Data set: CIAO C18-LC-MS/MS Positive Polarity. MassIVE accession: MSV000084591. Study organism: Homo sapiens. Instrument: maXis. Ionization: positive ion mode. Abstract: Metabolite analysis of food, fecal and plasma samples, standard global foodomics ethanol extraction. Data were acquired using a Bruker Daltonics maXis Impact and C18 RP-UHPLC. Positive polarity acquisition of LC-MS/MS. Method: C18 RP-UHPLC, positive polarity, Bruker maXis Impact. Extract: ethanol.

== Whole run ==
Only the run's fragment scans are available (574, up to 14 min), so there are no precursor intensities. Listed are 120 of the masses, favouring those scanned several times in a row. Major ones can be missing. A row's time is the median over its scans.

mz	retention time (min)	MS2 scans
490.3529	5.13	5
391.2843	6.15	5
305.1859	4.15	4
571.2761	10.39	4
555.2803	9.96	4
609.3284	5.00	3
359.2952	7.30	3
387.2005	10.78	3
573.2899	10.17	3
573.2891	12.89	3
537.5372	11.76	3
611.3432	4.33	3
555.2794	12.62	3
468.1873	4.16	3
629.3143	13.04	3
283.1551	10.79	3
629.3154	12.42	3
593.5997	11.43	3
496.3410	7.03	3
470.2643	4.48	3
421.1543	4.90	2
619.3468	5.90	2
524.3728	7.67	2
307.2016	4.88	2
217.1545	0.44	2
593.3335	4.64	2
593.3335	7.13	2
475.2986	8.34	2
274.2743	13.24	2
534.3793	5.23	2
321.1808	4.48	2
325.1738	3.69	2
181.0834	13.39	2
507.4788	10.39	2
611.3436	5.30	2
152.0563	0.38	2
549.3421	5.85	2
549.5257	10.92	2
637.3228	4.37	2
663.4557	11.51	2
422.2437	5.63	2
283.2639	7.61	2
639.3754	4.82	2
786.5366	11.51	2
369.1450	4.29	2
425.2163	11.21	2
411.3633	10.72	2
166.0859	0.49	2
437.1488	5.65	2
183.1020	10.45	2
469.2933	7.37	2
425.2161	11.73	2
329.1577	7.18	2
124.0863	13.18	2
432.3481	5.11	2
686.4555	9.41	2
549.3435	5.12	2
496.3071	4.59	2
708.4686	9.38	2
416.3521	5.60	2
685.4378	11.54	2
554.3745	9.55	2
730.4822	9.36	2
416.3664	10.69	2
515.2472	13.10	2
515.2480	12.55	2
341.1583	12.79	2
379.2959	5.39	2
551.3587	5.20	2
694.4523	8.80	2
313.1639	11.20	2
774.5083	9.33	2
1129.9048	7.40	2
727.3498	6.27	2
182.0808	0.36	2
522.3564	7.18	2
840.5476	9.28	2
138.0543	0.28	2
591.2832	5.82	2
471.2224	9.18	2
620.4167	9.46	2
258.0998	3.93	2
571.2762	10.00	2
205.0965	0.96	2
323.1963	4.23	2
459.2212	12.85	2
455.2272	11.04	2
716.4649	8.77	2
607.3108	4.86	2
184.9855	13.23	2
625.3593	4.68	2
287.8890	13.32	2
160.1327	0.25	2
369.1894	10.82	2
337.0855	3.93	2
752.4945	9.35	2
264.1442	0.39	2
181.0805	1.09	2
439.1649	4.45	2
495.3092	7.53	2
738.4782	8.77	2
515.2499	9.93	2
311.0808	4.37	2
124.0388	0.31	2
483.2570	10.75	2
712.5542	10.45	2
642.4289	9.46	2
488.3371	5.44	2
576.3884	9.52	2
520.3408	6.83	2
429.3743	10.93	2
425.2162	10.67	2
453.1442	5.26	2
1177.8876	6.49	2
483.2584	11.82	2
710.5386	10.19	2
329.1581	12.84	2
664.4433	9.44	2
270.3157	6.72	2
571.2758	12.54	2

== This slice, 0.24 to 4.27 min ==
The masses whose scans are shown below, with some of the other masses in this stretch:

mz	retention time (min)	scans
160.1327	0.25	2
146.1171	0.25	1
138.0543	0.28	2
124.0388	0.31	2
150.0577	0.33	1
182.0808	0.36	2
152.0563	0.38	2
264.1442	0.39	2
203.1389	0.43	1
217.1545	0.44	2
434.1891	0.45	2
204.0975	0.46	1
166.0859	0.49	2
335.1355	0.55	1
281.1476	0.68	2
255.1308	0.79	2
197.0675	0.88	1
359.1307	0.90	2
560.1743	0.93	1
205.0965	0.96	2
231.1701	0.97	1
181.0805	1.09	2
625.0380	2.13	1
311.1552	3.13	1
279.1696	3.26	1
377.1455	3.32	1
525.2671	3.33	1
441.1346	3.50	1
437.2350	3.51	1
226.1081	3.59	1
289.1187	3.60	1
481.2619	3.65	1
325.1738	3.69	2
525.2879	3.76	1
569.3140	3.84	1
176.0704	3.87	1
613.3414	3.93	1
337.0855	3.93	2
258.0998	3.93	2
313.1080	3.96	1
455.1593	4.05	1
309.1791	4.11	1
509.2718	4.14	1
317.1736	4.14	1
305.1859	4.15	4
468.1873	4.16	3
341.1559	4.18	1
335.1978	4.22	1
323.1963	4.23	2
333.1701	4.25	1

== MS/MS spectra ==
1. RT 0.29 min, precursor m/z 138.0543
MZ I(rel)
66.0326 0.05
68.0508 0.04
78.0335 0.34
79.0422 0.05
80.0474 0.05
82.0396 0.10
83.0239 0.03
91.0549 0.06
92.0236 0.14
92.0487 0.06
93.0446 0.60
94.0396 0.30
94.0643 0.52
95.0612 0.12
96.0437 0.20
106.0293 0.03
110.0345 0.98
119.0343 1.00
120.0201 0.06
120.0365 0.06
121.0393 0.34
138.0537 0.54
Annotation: Ion formula C7H8NO2+; adduct and structure open. This scan alone may not settle the call. (p = 0.92).
Peak formulas, by exact mass:
m/z 66.0326 C4H4N+ loss of C3H4O2
m/z 68.0508 C4H6N+ loss of C3H2O2
m/z 78.0335 C5H4N+ loss of C2H4O2
m/z 80.0474 C5H6N+ loss of C2H2O2
m/z 92.0487 C6H6N+ loss of CH2O2
m/z 94.0643 C6H8N+ loss of CO2
m/z 96.0437 C5H6NO+ loss of C2H2O
m/z 138.0537 C7H8NO2+ precursor

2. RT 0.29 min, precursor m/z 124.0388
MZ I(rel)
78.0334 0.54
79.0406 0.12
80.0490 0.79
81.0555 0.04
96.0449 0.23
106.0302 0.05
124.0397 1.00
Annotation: Likely nicotinic acid, O=C(O)c1cccnc1 (C6H5NO2, [M+H]+). (p = 0.89). Class: Pyridines and derivatives.
Peak formulas, by exact mass:
m/z 78.0334 C5H4N+ loss of CH2O2
m/z 80.0490 C5H6N+ loss of CO2
m/z 96.0449 C5H6NO+ loss of CO
m/z 124.0397 C6H6NO2+ precursor
Chance of each structure for C6H5NO2 [M+H]+:
89% nicotinic acid, O=C(O)c1cccnc1
11% other

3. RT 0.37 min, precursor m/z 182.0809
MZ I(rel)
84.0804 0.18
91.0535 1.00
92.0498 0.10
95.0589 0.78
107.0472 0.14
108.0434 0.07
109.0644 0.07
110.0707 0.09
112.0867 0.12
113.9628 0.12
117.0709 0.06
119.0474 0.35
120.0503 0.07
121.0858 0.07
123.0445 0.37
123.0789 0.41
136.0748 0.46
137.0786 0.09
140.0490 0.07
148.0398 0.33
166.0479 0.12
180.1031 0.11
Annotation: Tentatively Tyrosine, NC(Cc1ccc(O)cc1)C(=O)O or a related isomer (C9H11NO3, [M+H]+). (p = 0.58).
Peak formulas, by exact mass:
m/z 84.0804 C5H10N+ loss of C4H2O3
m/z 91.0535 C7H7+ loss of C2H5NO3
m/z 92.0498 C6H6N+ loss of C3H6O3
m/z 107.0472 C7H7O+ loss of C2H5NO2
m/z 108.0434 C6H6NO+ loss of C3H6O2
m/z 109.0644 C7H9O+ loss of C2H3NO2
m/z 119.0474 C8H7O+ loss of CH5NO2
m/z 136.0748 C8H10NO+ loss of CH2O2
m/z 148.0398 C8H6NO2+
m/z 166.0479 C8H8NO3+ loss of CH4
Chance of each structure for C9H11NO3 [M+H]+:
32% Tyrosine, NC(Cc1ccc(O)cc1)C(=O)O
68% other

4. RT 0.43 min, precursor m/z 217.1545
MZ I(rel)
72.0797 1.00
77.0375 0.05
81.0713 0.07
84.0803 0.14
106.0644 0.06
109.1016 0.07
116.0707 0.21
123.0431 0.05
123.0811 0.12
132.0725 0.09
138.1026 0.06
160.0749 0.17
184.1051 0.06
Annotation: Ion C10H21N2O3+, likely [M+H]+ of C10H20N2O3; structure open. (p = 0.90).
Peak formulas, by exact mass:
m/z 72.0797 C4H10N+ loss of C6H11NO3
m/z 77.0375 C6H5+
m/z 81.0713 C6H9+ loss of C4H12N2O3
m/z 84.0803 C5H10N+ loss of C5H11NO3
m/z 106.0644 C7H8N+
m/z 109.1016 C8H13+ loss of C2H8N2O3
m/z 116.0707 C5H10NO2+ loss of C5H11NO
Chance of each structure for C10H20N2O3 [M+H]+:
16% Valylvaline, CC(C)C(N)C(=O)NC(C(=O)O)C(C)C
84% other

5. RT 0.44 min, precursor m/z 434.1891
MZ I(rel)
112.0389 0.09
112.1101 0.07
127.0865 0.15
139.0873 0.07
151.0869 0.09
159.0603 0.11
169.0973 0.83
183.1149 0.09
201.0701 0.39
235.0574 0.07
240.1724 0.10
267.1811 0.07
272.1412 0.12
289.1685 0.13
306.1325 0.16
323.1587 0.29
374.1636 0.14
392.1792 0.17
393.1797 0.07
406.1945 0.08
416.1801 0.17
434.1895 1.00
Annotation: Ion C17H32N5O4S2+, likely [M+H]+ of C17H31N5O4S2; structure open. This scan alone may not settle the call. (p = 0.81).
Peak formulas, by exact mass:
m/z 112.0389 C5H6NO2+
m/z 112.1101 C7H14N+
m/z 127.0865 C6H11N2O+
m/z 139.0873 C7H11N2O+
m/z 151.0869 C8H11N2O+
m/z 169.0973 C8H13N2O2+
m/z 183.1149 C14H15+
m/z 240.1724 C12H22N3O2+ loss of C5H10N2O2S2
m/z 289.1685 C12H25N4O2S+ loss of C5H7NO2S
m/z 306.1325 C12H24N3O2S2+ loss of C5H8N2O2
m/z 323.1587 C12H27N4O2S2+ loss of C5H5NO2
m/z 374.1636 C15H28N5O2S2+ loss of C2H4O2
m/z 392.1792 C15H30N5O3S2+ loss of C2H2O
m/z 406.1945 C16H32N5O3S2+ loss of CO
m/z 416.1801 C17H30N5O3S2+ loss of H2O
m/z 434.1895 C17H32N5O4S2+ precursor

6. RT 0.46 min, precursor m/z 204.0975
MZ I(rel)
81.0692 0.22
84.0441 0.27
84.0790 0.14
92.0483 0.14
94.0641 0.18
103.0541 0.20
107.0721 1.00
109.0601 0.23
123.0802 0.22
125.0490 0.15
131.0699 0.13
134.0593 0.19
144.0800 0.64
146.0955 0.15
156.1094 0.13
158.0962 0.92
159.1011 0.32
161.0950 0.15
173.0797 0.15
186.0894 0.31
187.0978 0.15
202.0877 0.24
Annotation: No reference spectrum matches. No formula scored well. By mass alone: 84.0790 C5H10N+.

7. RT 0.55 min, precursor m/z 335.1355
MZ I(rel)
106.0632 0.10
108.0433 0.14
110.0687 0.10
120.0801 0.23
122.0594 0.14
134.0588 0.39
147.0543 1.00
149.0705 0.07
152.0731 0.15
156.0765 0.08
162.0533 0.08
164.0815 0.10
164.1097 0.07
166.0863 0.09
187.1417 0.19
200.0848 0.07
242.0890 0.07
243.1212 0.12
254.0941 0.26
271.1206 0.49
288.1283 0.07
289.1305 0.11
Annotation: Ion C15H19N4O5+, likely [M+H]+ of C15H18N4O5; structure open. (p = 0.72). Class: Carboxylic acids and derivatives.
Peak formulas, by exact mass:
m/z 106.0632 C7H8N+
m/z 108.0433 C6H6NO+
m/z 120.0801 C8H10N+
m/z 122.0594 C7H8NO+
m/z 134.0588 C8H8NO+
m/z 147.0543 C8H7N2O+ loss of C7H12N2O4
m/z 149.0705 C8H9N2O+ loss of C7H10N2O4
m/z 156.0765 C6H10N3O2+ loss of C9H9NO3
m/z 162.0533 C9H8NO2+ loss of C6H11N3O3
m/z 164.0815 C8H10N3O+ loss of C7H9NO4
m/z 166.0863 C9H12NO2+ loss of C6H7N3O3
m/z 254.0941 C14H12N3O2+
m/z 271.1206 C14H15N4O2+ loss of CH2O2 + H2O
m/z 289.1305 C14H17N4O3+ loss of CH2O2

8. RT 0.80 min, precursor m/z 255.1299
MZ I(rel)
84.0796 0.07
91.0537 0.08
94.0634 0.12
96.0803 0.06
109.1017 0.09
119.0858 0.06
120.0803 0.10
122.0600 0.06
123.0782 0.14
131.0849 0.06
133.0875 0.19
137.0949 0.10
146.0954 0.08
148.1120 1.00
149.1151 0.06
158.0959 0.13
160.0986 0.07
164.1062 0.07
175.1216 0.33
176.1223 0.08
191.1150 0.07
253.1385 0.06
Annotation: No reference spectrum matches. No formula scored well. By mass alone: 148.1120 C10H14N+, 84.0796 C5H10N+.

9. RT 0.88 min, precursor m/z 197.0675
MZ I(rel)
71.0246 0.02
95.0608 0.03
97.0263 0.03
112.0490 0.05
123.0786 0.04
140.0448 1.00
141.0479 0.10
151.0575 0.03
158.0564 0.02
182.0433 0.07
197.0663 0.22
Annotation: Tentatively 1,7-dimethyluric acid, Cn1c(=O)[nH]c2[nH]c(=O)n(C)c2c1=O (C7H8N4O3, [M+H]+). (p = 0.58). Class: Imidazopyrimidines.
Peak formulas, by exact mass:
m/z 112.0490 C4H6N3O+ loss of C3H3NO2
m/z 140.0448 C5H6N3O2+ loss of C2H3NO
Chance of each structure for C7H8N4O3 [M+H]+:
58% 1,7-dimethyluric acid, Cn1c(=O)[nH]c2[nH]c(=O)n(C)c2c1=O
3% 6,8-dihydroxy-3,7-dimethylpurin-2-one, Cn1c(=O)[nH]c(=O)c2c1[nH]c(=O)n2C
39% other

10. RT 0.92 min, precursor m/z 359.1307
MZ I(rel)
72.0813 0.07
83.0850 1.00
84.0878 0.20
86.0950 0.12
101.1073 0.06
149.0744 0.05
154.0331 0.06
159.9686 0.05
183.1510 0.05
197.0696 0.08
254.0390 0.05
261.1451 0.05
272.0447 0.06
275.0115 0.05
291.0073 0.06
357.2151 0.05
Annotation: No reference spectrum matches. No formula scored well. By mass alone: 101.1073 C5H13N2+, 86.0950 C5H12N+, 83.0850 C6H11+, 72.0813 C4H10N+.

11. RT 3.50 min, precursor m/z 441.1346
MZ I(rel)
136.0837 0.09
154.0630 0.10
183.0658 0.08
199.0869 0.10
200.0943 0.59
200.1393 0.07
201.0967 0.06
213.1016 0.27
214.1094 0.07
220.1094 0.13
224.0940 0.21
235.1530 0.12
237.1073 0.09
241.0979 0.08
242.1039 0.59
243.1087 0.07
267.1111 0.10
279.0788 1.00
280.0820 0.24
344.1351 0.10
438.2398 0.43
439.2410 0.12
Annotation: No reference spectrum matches. No formula scored well. Neutral losses: C6H10O5 to 279.0788.

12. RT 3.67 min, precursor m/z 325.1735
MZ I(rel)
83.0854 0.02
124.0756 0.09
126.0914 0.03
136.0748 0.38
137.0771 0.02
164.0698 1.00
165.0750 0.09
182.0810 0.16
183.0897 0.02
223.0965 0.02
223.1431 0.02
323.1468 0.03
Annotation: Ion formula probably C16H25N2O5+. This spectrum alone may not be enough to confirm it. (p = 0.69).
Peak formulas, by exact mass:
m/z 124.0756 C7H10NO+
m/z 136.0748 C8H10NO+ loss of C8H15NO4
m/z 164.0698 C9H10NO2+ loss of C7H15NO3
m/z 182.0810 C9H12NO3+ loss of C7H13NO2

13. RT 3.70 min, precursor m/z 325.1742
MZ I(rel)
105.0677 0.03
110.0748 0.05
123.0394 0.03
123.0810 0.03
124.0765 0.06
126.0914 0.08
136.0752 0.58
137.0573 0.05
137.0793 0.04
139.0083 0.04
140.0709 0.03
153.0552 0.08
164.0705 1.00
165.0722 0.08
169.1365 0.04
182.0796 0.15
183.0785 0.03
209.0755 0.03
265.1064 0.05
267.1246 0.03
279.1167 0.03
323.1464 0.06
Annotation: Ion formula probably C16H25N2O5+. This spectrum alone may not be enough to confirm it. (p = 0.66).
Peak formulas, by exact mass:
m/z 124.0765 C7H10NO+
m/z 126.0914 C7H12NO+ loss of C9H13NO4
m/z 136.0752 C8H10NO+ loss of C8H15NO4
m/z 153.0552 C8H9O3+ loss of C8H16N2O2
m/z 164.0705 C9H10NO2+ loss of C7H15NO3
m/z 182.0796 C9H12NO3+ loss of C7H13NO2
m/z 265.1064 C14H17O5+ loss of C2H8N2

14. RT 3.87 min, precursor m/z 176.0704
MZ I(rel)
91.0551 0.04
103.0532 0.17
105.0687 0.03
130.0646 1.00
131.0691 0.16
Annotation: Likely Indole-3-acetic acid, O=C(O)Cc1c[nH]c2ccccc12 (C10H9NO2, [M+H]+). (p = 0.71). Class: Indoles and derivatives.
Peak formulas, by exact mass:
m/z 91.0551 C7H7+ loss of C3H3NO2
m/z 103.0532 C8H7+ loss of C2H3NO2
m/z 130.0646 C9H8N+ indolylmethyl (quinolinium)
Chance of each structure for C10H9NO2 [M+H]+:
71% Indole-3-acetic acid, O=C(O)Cc1c[nH]c2ccccc12
29% other

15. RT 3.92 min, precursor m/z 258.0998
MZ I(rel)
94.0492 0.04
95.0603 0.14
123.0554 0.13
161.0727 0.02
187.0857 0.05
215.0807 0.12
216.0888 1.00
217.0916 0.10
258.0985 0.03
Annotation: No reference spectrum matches. Candidate ion formulas, none certain: C11H17ClN3O2+ 0.09. Neutral losses: C2H2O to 216.0888.

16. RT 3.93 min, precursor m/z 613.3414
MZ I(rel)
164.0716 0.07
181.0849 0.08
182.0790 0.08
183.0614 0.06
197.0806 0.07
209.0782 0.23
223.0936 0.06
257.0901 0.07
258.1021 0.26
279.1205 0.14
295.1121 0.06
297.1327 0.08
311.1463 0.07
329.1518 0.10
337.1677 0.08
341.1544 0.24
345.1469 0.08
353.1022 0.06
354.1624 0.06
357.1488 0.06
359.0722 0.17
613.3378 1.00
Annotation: Likely HO-PEG13-OH, OCCOCCOCCOCCOCCOCCOCCOCCOCCOCCOCCOCCOCCO (C26H54O14, [M+Na]+). Another ion of the same compound would help confirm this. (p = 0.78).
Peak formulas, by exact mass:
m/z 353.1022 C11H22NaO11+
m/z 613.3378 C26H54NaO14+ precursor

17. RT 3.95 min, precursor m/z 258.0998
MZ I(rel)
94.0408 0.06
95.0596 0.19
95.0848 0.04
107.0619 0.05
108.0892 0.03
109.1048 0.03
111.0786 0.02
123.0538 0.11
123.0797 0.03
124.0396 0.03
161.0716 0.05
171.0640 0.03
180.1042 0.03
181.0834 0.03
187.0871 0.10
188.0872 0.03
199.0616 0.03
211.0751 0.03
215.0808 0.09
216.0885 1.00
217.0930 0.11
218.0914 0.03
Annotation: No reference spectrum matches. No formula scored well. Neutral losses: C2H2O to 216.0885.

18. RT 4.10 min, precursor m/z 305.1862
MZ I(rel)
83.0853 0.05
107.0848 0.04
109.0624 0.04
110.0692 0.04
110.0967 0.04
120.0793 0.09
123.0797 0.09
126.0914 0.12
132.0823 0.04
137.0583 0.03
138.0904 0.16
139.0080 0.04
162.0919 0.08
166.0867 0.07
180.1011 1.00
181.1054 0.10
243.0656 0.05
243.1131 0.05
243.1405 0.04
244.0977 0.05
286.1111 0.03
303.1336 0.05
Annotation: Ion formula C17H25N2O3+; adduct and structure open. This scan alone may not settle the call. (p = 0.96).
Peak formulas, by exact mass:
m/z 83.0853 C6H11+
m/z 110.0967 C7H12N+ loss of C10H13NO3
m/z 120.0793 C8H10N+ loss of C9H15NO3
m/z 126.0914 C7H12NO+ loss of C10H13NO2
m/z 138.0904 C8H12NO+ loss of C9H13NO2
m/z 162.0919 C10H12NO+ loss of C7H13NO2
m/z 166.0867 C9H12NO2+ loss of C8H13NO
m/z 180.1011 C10H14NO2+ loss of C7H11NO
m/z 243.1131 C14H15N2O2+

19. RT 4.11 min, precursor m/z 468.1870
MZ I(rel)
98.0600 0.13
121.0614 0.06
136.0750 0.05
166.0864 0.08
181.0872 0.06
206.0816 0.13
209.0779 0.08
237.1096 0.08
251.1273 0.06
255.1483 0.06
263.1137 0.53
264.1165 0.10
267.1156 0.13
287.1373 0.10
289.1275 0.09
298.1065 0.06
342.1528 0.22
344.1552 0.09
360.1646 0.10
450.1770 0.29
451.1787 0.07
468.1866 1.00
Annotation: Tentatively COc1cc2nc(N3CCN(C(=O)C4COc5ccccc5O4)C(O)C3)nc(N)c2cc1OC or a related isomer (C23H25N5O6, [M+H]+). (p = 0.50).
Peak formulas, by exact mass:
m/z 98.0600 C5H8NO+
m/z 121.0614 C3H9N2O3+
m/z 136.0750 C8H10NO+
m/z 166.0864 C9H12NO2+
m/z 206.0816 C11H12NO3+
m/z 255.1483 C16H19N2O+
m/z 263.1137 C12H15N4O3+
m/z 287.1373 C16H19N2O3+ loss of C7H7N3O3
m/z 289.1275 C14H17N4O3+ loss of C9H9NO3
m/z 298.1065 C17H16NO4+ loss of C6H10N4O2
m/z 342.1528 C17H20N5O3+ loss of C6H6O3
m/z 360.1646 C17H22N5O4+ loss of C6H4O2
m/z 450.1770 C23H24N5O5+ loss of H2O
m/z 468.1866 C23H26N5O6+ precursor
Chance of each structure for C23H25N5O6 [M+H]+:
40% COc1cc2nc(N3CCN(C(=O)C4COc5ccccc5O4)C(O)C3)nc(N)c2cc1OC
4% COc1cc2c(N)nc(N3CCN(C(=O)C4COc5ccccc5O4)CC3)nc2c(O)c1OC (in silico)
56% other

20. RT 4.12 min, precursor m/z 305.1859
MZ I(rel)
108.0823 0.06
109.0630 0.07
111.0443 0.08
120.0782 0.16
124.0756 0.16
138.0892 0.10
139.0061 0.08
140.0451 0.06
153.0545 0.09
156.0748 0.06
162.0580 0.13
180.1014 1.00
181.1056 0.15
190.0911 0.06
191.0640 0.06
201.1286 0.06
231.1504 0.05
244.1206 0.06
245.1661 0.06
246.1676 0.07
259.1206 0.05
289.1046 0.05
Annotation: Ion formula C17H25N2O3+; adduct and structure open. This scan alone may not settle the call. (p = 0.96).
Peak formulas, by exact mass:
m/z 109.0630 C7H9O+ loss of C10H16N2O2
m/z 111.0443 C6H7O2+ loss of C11H18N2O
m/z 124.0756 C7H10NO+ loss of C10H15NO2
m/z 138.0892 C8H12NO+ loss of C9H13NO2
m/z 153.0545 C8H9O3+ loss of C9H16N2
m/z 180.1014 C10H14NO2+ loss of C7H11NO
m/z 201.1286 C14H17O+ loss of C3H8N2O2
m/z 231.1504 C14H19N2O+ loss of C3H6O2
m/z 245.1661 C15H21N2O+ loss of C2H4O2

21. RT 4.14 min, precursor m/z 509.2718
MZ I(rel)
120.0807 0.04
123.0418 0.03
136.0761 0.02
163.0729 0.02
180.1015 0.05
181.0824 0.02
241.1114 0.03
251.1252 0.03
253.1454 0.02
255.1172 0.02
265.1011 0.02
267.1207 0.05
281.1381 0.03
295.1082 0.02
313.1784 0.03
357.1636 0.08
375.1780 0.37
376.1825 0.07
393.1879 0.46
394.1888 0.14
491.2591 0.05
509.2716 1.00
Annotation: Ion formula probably C25H42NaO9+. This scan alone may not settle the call. (p = 0.78).
Peak formulas, by exact mass:
m/z 313.1784 C18H26NaO3+ loss of C7H16O6
m/z 375.1780 C19H28NaO6+ loss of C6H14O3
m/z 393.1879 C19H30NaO7+ loss of C6H12O2
m/z 491.2591 C25H40NaO8+ loss of H2O
m/z 509.2716 C25H42NaO9+ precursor

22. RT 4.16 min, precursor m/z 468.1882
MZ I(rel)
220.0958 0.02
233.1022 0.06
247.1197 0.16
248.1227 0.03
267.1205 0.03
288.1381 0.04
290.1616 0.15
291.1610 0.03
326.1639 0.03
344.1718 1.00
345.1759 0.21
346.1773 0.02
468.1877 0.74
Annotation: Tentatively COc1cc2nc(N3CCN(C(=O)C4COc5ccc(O)cc5O4)CC3)nc(N)c2cc1OC or a related isomer (C23H25N5O6, [M+H]+). (p = 0.51). Class: Diazinanes. This scan alone may not settle the call.
Chance of each structure for C23H25N5O6 [M+H]+:
15% COc1cc2nc(N3CCN(C(=O)C4COc5ccc(O)cc5O4)CC3)nc(N)c2cc1OC
14% COc1cc2nc(N3CCN(C(=O)C4COc5cc(O)ccc5O4)CC3)nc(N)c2cc1OC
71% other

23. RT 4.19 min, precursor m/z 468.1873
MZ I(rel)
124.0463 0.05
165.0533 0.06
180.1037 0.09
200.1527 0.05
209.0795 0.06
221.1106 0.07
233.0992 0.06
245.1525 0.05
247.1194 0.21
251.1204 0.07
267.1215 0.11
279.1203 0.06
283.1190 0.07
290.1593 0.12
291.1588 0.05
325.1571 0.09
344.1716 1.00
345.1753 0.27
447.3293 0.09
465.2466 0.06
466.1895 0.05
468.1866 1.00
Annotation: Ion formula probably C23H26N5O6+. (p = 0.56).
Peak formulas, by exact mass:
m/z 165.0533 C9H9O3+
m/z 245.1525 C16H21O2+
m/z 251.1204 C9H19N2O6+
m/z 468.1866 C23H26N5O6+ precursor
Chance of each structure for C23H25N5O6 [M+H]+:
40% COc1cc2nc(N3CCN(C(=O)C4COc5cc(O)ccc5O4)CC3)nc(N)c2cc1OC
9% COc1cc2nc(N3CCN(C(=O)C4COc5ccc(O)cc5O4)CC3)nc(N)c2cc1OC
51% other

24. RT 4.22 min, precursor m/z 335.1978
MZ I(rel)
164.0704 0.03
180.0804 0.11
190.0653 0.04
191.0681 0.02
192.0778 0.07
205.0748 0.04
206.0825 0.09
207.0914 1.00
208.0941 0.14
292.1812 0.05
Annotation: Likely CN1CCN(Cc2ccc(-c3ccccc3-c3nn[nH]n3)cc2)CC1 (C19H22N6, [M+H]+). (p = 0.75). Class: Benzene and substituted derivatives.
Peak formulas, by exact mass:
m/z 180.0804 C13H10N+ loss of C6H13N5
m/z 205.0748 C14H9N2+ loss of C5H14N4
m/z 207.0914 C14H11N2+ loss of C5H12N4
Chance of each structure for C19H22N6 [M+H]+:
75% CN1CCN(Cc2ccc(-c3ccccc3-c3nn[nH]n3)cc2)CC1
3% CCCCC(N)=NCc1ccc(-c2ccccc2-c2nn[nH]n2)cc1
22% other

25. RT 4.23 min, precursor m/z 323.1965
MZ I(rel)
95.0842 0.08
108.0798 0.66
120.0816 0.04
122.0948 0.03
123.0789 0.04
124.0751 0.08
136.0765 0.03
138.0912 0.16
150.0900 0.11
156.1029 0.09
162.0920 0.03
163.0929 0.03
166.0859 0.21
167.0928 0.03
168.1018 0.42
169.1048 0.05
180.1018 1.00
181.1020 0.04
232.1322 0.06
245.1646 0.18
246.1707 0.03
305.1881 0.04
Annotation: Ion formula probably C17H27N2O4+. (p = 0.64).
Peak formulas, by exact mass:
m/z 95.0842 C7H11+
m/z 108.0798 C7H10N+
m/z 124.0751 C7H10NO+ loss of C10H17NO3
m/z 138.0912 C8H12NO+ loss of C9H15NO3
m/z 150.0900 C9H12NO+ loss of C8H15NO3
m/z 156.1029 C8H14NO2+ loss of C9H13NO2
m/z 166.0859 C9H12NO2+ loss of C8H15NO2
m/z 168.1018 C9H14NO2+ loss of C8H13NO2
m/z 180.1018 C10H14NO2+ loss of C7H13NO2
m/z 181.1020 C14H13+
m/z 232.1322 C14H18NO2+ loss of C3H9NO2
m/z 245.1646 C15H21N2O+ loss of C2H6O3

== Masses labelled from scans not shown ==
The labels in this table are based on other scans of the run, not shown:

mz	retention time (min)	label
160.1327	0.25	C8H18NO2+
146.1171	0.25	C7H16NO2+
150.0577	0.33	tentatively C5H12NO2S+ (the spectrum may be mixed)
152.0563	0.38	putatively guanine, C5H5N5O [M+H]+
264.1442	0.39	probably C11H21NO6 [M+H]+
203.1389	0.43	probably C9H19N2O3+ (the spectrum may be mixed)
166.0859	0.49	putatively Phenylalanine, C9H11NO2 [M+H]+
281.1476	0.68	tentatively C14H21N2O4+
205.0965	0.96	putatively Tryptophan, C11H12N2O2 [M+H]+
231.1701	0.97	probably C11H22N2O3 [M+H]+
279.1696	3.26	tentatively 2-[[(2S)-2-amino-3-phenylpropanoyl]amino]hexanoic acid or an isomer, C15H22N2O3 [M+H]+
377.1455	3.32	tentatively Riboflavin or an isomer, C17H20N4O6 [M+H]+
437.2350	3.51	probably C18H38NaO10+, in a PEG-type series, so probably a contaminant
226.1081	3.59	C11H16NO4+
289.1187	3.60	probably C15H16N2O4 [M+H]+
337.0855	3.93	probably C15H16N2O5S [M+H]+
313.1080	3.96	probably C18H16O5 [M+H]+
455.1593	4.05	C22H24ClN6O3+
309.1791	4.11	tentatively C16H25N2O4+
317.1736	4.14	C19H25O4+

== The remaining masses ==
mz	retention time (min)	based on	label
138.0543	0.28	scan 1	probably C7H8NO2+
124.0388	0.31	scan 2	likely nicotinic acid, C6H5NO2 [M+H]+
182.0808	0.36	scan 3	tentatively Tyrosine or an isomer, C9H11NO3 [M+H]+
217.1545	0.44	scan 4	probably C10H20N2O3 [M+H]+
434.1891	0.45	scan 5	probably C17H31N5O4S2 [M+H]+
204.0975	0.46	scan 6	unknown
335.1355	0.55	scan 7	probably C15H18N4O5 [M+H]+
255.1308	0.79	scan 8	unknown
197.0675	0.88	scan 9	tentatively 1,7-dimethyluric acid, C7H8N4O3 [M+H]+
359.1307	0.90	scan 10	unknown
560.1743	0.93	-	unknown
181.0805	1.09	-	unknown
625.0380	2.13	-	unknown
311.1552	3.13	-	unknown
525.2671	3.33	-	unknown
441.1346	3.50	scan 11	unknown
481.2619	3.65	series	likely a PEG-type polymer or detergent, in a series with steps of C2H4O
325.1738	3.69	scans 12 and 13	tentatively C16H25N2O5+
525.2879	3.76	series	likely a PEG-type polymer or detergent, in a series with steps of C2H4O
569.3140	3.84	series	likely a PEG-type polymer or detergent, in a series with steps of C2H4O
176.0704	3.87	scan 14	likely Indole-3-acetic acid, C10H9NO2 [M+H]+
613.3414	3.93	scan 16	likely HO-PEG13-OH, C26H54O14 [M+Na]+, usually a lab contaminant
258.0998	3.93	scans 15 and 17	unknown
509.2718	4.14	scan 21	tentatively C25H42NaO9+
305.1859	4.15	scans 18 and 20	probably C17H25N2O3+
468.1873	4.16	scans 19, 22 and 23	tentatively COc1cc2nc(N3CCN(C(=O)C4COc5ccccc5O4)C(O)C3)nc(N)c2cc1OC or an isomer, C23H25N5O6 [M+H]+
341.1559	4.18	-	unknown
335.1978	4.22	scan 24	likely CN1CCN(Cc2ccc(-c3ccccc3-c3nn[nH]n3)cc2)CC1, C19H22N6 [M+H]+
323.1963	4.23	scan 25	tentatively C17H27N2O4+
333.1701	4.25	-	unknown